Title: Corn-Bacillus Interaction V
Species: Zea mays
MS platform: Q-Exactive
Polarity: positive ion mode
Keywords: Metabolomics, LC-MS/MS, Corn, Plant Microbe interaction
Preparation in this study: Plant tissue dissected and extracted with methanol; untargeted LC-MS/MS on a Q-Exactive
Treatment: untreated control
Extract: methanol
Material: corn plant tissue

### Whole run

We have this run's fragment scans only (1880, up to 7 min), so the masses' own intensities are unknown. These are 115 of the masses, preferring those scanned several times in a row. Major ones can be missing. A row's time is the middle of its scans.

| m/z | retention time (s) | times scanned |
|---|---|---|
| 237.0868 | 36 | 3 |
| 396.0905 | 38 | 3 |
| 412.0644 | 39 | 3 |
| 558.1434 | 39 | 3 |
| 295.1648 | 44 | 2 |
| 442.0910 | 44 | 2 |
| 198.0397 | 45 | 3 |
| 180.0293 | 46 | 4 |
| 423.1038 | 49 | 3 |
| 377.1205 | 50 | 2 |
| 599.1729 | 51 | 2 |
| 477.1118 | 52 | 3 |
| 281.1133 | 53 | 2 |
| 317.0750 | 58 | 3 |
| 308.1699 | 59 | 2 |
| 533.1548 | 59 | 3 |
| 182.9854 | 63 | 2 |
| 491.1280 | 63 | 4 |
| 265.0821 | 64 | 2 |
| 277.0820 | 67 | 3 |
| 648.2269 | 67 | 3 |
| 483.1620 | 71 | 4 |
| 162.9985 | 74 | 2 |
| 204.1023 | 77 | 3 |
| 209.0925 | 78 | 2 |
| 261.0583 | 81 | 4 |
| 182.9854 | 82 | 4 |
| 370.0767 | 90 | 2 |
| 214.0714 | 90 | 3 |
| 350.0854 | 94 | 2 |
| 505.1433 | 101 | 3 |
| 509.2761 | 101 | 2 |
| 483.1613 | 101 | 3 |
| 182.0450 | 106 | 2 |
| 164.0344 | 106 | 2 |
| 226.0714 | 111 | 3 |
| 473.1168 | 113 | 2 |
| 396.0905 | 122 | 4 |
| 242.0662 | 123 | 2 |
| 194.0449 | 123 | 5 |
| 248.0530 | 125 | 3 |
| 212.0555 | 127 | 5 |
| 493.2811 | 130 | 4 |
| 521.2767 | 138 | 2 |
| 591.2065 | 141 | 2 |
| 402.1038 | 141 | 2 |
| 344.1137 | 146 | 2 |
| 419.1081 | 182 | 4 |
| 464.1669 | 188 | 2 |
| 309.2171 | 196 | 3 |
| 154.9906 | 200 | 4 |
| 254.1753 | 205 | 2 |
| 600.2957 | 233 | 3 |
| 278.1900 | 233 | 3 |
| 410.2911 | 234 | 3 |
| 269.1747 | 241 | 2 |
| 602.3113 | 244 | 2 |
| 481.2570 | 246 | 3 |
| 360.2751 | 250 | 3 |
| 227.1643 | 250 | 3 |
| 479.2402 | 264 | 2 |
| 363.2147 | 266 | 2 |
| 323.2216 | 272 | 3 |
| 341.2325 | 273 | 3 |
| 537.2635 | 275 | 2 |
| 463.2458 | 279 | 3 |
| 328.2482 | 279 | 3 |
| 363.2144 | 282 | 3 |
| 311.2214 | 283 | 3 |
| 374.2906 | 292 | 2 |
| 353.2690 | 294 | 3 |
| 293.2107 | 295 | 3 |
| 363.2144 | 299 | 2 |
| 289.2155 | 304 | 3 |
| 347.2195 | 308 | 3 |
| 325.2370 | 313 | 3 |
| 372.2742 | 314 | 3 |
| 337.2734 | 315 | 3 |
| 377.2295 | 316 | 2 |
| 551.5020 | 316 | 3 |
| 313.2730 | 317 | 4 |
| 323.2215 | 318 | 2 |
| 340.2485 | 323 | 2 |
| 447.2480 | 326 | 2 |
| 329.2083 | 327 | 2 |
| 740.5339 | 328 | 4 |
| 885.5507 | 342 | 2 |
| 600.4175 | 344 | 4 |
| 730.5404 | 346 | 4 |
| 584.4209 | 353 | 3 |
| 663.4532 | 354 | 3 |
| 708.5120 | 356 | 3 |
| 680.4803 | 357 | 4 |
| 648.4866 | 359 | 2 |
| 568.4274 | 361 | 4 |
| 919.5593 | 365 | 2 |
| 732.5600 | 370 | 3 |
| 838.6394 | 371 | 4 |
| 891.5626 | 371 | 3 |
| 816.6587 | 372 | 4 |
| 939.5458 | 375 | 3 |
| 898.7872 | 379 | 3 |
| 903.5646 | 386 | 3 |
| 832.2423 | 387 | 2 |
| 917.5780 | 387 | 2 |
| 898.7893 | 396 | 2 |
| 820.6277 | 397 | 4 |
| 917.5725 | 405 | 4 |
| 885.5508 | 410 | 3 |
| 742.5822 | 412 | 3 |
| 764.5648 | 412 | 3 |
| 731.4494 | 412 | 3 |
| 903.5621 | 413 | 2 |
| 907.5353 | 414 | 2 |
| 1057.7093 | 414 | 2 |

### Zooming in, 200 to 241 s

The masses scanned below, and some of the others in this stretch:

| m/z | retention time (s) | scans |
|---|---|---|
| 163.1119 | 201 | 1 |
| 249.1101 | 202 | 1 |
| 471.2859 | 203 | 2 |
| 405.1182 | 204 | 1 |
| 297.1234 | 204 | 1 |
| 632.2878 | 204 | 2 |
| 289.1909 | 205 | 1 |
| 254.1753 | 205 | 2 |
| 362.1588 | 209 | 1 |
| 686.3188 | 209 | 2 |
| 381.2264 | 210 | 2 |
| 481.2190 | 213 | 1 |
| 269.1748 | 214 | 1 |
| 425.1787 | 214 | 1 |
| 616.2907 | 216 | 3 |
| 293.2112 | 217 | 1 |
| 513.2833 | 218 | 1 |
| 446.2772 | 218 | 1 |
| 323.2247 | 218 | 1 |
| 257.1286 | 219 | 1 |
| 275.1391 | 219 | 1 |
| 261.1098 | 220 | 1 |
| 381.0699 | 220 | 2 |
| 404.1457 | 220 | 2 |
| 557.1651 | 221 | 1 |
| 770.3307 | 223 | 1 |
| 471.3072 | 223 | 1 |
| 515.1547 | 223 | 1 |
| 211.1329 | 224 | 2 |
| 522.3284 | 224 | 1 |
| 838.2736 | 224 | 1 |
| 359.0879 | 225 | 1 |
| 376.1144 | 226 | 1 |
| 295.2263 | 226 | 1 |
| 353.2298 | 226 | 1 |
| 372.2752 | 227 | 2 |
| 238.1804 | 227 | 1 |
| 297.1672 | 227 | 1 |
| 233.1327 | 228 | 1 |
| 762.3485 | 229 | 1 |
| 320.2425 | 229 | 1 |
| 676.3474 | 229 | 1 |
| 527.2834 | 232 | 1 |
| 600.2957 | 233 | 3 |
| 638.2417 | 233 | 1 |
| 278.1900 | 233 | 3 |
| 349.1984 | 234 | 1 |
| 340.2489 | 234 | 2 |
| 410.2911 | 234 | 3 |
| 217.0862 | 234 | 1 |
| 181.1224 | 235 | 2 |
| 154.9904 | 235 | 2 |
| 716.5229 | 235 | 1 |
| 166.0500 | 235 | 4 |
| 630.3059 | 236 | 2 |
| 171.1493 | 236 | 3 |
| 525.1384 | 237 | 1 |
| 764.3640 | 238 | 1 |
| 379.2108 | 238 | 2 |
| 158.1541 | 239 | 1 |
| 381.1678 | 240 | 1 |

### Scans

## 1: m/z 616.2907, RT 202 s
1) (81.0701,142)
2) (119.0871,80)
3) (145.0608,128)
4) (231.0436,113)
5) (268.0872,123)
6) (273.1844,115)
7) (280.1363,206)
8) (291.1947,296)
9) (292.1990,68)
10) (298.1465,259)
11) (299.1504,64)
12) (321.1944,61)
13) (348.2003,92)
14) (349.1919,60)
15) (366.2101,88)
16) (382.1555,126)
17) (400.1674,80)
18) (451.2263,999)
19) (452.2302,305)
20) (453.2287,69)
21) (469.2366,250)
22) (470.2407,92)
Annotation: Best ion formula, uncertain: C28H46N3O10S+. This ion alone may not settle the call.
Peaks: m/z 469.2366 C23H37N2O6S+; m/z 298.1465 C15H24NO3S+; m/z 291.1947 C18H27O3+; m/z 280.1363 C15H22NO2S+; m/z 273.1844 C18H25O2+; m/z 268.0872 C18H10N3+; m/z 145.0608 C5H9N2O3+; m/z 81.0701 C6H9+

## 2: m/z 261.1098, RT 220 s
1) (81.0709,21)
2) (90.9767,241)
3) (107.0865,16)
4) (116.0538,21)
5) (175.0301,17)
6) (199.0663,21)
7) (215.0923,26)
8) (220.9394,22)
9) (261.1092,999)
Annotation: Likely inorganic or metal-containing ion.

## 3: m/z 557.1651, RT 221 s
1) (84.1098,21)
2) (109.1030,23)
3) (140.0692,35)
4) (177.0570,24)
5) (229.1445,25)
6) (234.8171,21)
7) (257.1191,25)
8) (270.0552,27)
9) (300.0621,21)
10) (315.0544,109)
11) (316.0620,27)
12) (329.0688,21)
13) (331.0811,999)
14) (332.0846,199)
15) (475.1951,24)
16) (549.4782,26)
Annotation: C28H29O12+; most likely C28H30O13 as [M+H-H2O]+. No structure assigned. A better scan would help confirm this.
Peaks: m/z 331.0811 C17H15O7+; m/z 315.0544 C9H15O12+

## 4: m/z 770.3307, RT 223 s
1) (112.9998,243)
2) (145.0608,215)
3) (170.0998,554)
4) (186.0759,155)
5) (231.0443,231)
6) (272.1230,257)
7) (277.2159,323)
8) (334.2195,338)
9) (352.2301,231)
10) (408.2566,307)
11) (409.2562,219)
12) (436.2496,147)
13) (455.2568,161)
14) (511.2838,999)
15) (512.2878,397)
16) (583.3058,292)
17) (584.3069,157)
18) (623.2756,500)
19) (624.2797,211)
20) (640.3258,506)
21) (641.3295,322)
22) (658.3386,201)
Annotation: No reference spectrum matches. No confident formula. Small ions: 145.0608 C5H9N2O3+.

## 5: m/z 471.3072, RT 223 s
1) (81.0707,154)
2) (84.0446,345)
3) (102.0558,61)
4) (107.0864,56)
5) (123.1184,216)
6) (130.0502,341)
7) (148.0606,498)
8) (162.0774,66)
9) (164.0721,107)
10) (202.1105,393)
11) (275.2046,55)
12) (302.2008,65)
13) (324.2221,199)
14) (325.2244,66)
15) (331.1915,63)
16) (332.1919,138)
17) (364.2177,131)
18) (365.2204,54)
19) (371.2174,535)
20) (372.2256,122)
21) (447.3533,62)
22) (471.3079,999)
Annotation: Best ion formula, uncertain: C24H43N2O7+. A better scan would help confirm this.
Peaks: m/z 471.3079 C24H43N2O7+ precursor; m/z 372.2256 C18H32N2O6+•; m/z 371.2174 C18H31N2O6+; m/z 202.1105 C12H14N2O+•; m/z 148.0606 C5H10NO4+; m/z 130.0502 C5H8NO3+; m/z 107.0864 C8H11+; m/z 102.0558 C4H8NO2+; m/z 84.0446 C4H6NO+; m/z 81.0707 C6H9+

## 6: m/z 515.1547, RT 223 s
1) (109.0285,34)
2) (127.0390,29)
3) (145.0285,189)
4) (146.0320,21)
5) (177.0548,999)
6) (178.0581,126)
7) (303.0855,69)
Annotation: C26H27O11+; most likely C26H26O11 as [M+H]+. No structure assigned. Class: Cinnamic acids and derivatives.
Peaks: m/z 303.0855 C16H15O6+; m/z 177.0548 C10H9O3+; m/z 145.0285 C9H5O2+
Ranked candidates for C26H28O12 [M+H-H2O]+: COc1cc(C=CC(=O)OC2C(O)C(O)C(O)C(OC(=O)C=Cc3ccc(O)c(OC)c3)C2O)ccc1O, p=0.09; COc1cc(C=CC(=O)OC2C(O)C(O)C(OC(=O)C=Cc3ccc(O)c(OC)c3)C(O)C2O)ccc1O, p=0.06; not listed, p=0.85

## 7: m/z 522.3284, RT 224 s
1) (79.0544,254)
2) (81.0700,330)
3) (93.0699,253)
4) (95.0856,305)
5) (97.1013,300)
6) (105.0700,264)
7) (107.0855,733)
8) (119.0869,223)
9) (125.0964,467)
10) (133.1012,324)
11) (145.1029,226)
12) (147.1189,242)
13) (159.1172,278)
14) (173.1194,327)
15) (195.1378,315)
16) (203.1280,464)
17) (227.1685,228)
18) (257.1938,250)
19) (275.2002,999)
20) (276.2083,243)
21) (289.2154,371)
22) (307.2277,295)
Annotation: Ion formula C25H48NO10+; adduct and structure open.
Peaks: m/z 276.2083 C18H28O2+•; m/z 275.2002 C18H27O2+; m/z 203.1280 C10H19O4+; m/z 195.1378 C12H19O2+; m/z 173.1194 C12H15N+•; m/z 159.1172 C12H15+; m/z 133.1012 C10H13+; m/z 125.0964 C8H13O+; m/z 107.0855 C8H11+; m/z 105.0700 C8H9+; m/z 97.1013 C7H13+; m/z 95.0856 C7H11+; m/z 93.0699 C7H9+; m/z 81.0700 C6H9+; m/z 79.0544 C6H7+

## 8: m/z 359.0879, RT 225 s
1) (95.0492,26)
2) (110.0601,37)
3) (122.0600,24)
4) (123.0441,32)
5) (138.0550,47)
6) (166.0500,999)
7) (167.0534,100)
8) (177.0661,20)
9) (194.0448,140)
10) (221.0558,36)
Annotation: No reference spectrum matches. Formula candidates: C12H20N2NaO7S+, score 0.22.

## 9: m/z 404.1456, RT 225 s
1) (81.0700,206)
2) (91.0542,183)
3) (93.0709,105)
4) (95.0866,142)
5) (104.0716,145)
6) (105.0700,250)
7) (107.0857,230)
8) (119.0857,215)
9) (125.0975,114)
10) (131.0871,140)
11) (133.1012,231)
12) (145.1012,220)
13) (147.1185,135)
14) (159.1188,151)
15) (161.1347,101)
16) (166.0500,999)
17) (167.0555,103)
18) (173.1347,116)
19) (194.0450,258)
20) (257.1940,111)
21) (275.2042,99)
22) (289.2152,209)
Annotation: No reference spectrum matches. No confident formula. Small ions: 145.1012 C11H13+, 133.1012 C10H13+, 119.0857 C9H11+, 107.0857 C8H11+, 105.0700 C8H9+, 104.0716 C4H10NO2+, 95.0866 C7H11+, 93.0709 C7H9+, 91.0542 C7H7+, 81.0700 C6H9+. Possible markers: 91.0542 (benzyl or tropylium).

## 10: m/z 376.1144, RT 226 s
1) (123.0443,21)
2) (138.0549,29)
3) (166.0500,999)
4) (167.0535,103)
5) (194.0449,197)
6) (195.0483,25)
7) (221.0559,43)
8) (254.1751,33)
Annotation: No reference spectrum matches. Formula candidates: C17H18N3O7+, score 0.69. Top candidate: [M+H]+ of C17H17N3O7. If C17H18N3O7+: assigned product ions: 221.0559 C10H9N2O4+, 194.0449 C9H8NO4+, 166.0500 C8H8NO3+.

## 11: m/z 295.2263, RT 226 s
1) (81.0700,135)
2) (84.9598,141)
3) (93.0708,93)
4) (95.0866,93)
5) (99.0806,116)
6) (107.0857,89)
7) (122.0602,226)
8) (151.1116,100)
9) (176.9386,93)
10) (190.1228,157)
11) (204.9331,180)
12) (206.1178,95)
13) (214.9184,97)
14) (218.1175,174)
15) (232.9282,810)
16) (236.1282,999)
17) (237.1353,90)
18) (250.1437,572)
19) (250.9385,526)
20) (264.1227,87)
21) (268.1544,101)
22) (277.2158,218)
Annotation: Ion formula C18H31O3+; adduct and structure open. A better scan would help confirm this. Much of the strong signal is not assigned to this ion.

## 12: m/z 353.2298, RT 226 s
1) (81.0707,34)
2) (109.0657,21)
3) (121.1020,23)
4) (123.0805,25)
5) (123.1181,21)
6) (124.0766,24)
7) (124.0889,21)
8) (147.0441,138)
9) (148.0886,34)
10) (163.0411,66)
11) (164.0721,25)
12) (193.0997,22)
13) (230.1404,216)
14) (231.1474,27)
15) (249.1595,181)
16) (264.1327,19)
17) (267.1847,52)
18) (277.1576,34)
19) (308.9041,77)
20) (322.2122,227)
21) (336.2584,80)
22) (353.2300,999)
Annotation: Best ion formula, uncertain: C20H33O5+. A better scan would help confirm this.

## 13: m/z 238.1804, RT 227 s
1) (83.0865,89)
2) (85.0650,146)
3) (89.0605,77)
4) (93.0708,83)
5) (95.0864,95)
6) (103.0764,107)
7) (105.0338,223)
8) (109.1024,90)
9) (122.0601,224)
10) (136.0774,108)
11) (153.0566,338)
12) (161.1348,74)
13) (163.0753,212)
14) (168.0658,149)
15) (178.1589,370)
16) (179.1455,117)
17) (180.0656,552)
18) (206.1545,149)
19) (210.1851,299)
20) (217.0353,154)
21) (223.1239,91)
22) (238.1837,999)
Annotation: Best ion formula, uncertain: C14H24NO2+. A better scan would help confirm this.

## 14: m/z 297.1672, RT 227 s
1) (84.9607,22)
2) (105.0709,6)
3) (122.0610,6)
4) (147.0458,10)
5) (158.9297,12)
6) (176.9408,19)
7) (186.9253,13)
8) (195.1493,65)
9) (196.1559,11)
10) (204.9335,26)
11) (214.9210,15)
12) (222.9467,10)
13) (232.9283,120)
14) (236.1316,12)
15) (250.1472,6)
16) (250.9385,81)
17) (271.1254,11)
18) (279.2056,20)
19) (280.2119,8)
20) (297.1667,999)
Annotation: Likely inorganic or metal-containing ion. A better scan would help confirm this.

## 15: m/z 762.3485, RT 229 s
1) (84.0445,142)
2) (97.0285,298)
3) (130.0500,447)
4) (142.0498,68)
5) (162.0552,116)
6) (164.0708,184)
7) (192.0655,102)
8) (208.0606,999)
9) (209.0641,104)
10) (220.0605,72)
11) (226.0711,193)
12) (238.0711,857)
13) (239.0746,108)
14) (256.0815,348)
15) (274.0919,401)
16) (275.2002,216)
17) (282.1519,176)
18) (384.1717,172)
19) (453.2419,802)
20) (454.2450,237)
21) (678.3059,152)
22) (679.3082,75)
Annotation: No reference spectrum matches. No confident formula. Small ions: 142.0498 C6H8NO3+, 130.0500 C5H8NO3+, 84.0445 C4H6NO+.

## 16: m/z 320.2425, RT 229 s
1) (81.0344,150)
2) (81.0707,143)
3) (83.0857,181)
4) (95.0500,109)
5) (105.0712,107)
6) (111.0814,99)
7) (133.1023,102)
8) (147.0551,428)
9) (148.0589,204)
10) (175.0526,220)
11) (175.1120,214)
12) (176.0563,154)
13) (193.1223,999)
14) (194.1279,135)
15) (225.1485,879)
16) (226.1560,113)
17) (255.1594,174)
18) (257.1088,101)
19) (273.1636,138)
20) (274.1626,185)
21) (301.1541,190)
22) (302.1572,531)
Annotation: Best ion formula, uncertain: C16H34NO5+. The call may need more than this one scan. Much of the strong signal is not assigned to this ion.

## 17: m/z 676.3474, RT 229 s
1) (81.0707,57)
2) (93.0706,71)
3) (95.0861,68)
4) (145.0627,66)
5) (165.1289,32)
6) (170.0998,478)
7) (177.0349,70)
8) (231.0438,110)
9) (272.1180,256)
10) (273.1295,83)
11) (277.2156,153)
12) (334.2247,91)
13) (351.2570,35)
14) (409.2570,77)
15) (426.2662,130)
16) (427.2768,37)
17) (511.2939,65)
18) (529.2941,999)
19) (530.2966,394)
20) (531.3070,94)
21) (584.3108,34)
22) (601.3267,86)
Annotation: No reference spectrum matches. Formula candidates: C34H55NNaO9S+, score 0.09. Small ions: 95.0861 C7H11+, 93.0706 C7H9+, 81.0707 C6H9+.

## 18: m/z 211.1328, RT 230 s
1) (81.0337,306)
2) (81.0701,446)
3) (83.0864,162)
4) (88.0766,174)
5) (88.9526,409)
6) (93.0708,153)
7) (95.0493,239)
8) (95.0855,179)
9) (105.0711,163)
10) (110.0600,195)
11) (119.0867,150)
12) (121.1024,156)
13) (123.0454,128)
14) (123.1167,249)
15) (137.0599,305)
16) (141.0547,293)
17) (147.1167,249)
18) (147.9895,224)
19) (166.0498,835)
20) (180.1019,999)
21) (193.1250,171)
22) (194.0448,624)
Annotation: C12H19O3+; most likely C12H18O3 as [M+H]+. No structure assigned.

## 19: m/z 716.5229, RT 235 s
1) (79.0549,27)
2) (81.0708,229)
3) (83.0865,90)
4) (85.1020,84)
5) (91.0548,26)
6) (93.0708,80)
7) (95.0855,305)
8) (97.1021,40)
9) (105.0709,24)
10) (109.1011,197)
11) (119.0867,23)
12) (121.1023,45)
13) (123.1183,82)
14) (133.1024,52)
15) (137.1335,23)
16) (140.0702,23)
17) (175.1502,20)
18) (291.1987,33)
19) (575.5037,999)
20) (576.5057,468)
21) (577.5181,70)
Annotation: Lipid: PE 34:2 (C39H74NO8P, [M+H]+).
Peaks: m/z 577.5181 C37H69O4+; m/z 575.5037 C37H67O4+; m/z 121.1023 C9H13+; m/z 109.1011 C8H13+; m/z 97.1021 C7H13+; m/z 95.0855 C7H11+; m/z 93.0708 C7H9+; m/z 85.1020 C6H13+; m/z 83.0865 C6H11+; m/z 81.0708 C6H9+

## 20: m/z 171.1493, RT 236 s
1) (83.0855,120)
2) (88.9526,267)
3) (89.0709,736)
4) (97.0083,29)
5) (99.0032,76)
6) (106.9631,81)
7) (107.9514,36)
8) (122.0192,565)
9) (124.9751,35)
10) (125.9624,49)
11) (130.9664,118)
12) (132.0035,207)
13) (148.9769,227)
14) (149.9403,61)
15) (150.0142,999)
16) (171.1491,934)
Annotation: Best ion formula, uncertain: C9H19N2O+. The call may need more than this one scan. Much of the strong signal is not assigned to this ion.

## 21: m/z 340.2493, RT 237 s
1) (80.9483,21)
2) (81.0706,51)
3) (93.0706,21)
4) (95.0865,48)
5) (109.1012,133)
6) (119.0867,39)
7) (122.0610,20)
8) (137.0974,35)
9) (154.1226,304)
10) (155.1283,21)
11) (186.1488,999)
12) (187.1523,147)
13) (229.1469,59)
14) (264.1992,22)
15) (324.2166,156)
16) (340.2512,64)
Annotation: Best ion formula, uncertain: C19H34NO4+. A better scan would help confirm this.
Peaks: m/z 340.2512 C19H34NO4+ precursor; m/z 324.2166 C18H30NO4+; m/z 186.1488 C10H20NO2+; m/z 154.1226 C9H16NO+; m/z 109.1012 C8H13+; m/z 95.0865 C7H11+; m/z 81.0706 C6H9+

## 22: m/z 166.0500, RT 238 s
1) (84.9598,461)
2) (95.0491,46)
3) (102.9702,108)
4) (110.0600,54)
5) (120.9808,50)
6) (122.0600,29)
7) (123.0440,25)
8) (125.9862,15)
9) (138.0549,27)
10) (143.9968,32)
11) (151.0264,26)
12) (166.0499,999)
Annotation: Likely calcium adduct ion: CaC2H12N3O3+.

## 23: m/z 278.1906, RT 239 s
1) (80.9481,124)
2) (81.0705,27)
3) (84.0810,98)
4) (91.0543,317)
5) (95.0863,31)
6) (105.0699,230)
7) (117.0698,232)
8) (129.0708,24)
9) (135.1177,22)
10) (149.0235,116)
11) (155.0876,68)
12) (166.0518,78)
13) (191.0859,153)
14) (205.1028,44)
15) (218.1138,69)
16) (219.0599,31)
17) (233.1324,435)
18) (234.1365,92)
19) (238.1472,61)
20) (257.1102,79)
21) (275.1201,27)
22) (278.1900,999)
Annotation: Ion formula C20H24N+; adduct and structure open.
Peaks: m/z 278.1900 C20H24N+ precursor; m/z 233.1324 C18H17+; m/z 191.0859 C15H11+; m/z 135.1177 C10H15+; m/z 129.0708 C10H9+; m/z 117.0698 C9H9+; m/z 105.0699 C8H9+; m/z 95.0863 C7H11+; m/z 91.0543 C7H7+; m/z 84.0810 C5H10N+; m/z 81.0705 C6H9+

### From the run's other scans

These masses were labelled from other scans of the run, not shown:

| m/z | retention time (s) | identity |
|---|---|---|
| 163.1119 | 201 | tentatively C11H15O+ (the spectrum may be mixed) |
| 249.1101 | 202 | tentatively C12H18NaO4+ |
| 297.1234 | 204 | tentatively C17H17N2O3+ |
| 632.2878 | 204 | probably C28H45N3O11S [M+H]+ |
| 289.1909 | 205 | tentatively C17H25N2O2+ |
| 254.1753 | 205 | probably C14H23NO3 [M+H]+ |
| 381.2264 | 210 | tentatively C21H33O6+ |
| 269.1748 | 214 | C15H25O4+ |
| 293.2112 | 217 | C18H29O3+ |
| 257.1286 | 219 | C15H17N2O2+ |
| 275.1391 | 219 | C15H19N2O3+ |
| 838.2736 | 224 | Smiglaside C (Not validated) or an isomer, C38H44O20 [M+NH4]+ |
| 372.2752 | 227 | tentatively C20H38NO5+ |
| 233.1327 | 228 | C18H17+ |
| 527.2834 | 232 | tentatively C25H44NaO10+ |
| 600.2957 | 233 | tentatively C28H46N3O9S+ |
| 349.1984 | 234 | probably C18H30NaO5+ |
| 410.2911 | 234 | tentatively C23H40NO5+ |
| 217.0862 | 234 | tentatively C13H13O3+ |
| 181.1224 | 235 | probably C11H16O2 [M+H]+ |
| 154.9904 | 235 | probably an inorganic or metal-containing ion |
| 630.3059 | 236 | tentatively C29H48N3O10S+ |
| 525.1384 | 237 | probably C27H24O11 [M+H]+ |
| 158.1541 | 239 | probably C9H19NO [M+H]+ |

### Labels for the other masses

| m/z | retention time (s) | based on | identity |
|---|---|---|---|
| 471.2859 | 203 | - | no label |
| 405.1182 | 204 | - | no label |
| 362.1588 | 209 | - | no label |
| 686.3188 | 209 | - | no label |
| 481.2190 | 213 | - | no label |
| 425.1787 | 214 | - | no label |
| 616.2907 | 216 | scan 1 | tentatively C28H46N3O10S+ |
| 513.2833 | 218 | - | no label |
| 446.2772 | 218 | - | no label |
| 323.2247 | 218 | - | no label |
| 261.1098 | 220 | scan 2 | probably an inorganic or metal-containing ion |
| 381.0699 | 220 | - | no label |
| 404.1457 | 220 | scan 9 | no label |
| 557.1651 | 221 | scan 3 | probably C28H30O13 [M+H-H2O]+ |
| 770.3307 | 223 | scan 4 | no label |
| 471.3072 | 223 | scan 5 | tentatively C24H43N2O7+ |
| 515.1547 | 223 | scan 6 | probably C26H26O11 [M+H]+ |
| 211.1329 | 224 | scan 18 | probably C12H18O3 [M+H]+ |
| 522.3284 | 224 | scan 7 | C25H48NO10+ |
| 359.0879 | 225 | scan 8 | no label |
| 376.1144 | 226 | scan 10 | no label |
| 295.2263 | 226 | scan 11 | probably C18H31O3+ (the spectrum may be mixed) |
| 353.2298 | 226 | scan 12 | tentatively C20H33O5+ |
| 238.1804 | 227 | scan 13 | tentatively C14H24NO2+ |
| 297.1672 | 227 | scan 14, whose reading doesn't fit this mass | no label |
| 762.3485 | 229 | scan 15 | no label |
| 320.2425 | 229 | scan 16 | tentatively C16H34NO5+ (the spectrum may be mixed) |
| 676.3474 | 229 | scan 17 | no label |
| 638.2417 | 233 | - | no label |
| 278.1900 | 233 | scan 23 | C20H24N+ |
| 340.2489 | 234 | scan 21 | tentatively C19H34NO4+ |
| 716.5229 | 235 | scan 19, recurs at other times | PE 34:2, C39H74NO8P [M+H]+ (perhaps background, or a peak's tail) |
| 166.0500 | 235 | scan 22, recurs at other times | probably a calcium adduct ion (perhaps background, or a peak's tail) |
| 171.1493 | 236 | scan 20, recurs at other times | tentatively C9H19N2O+ (the spectrum may be mixed) (perhaps background, or a peak's tail) |
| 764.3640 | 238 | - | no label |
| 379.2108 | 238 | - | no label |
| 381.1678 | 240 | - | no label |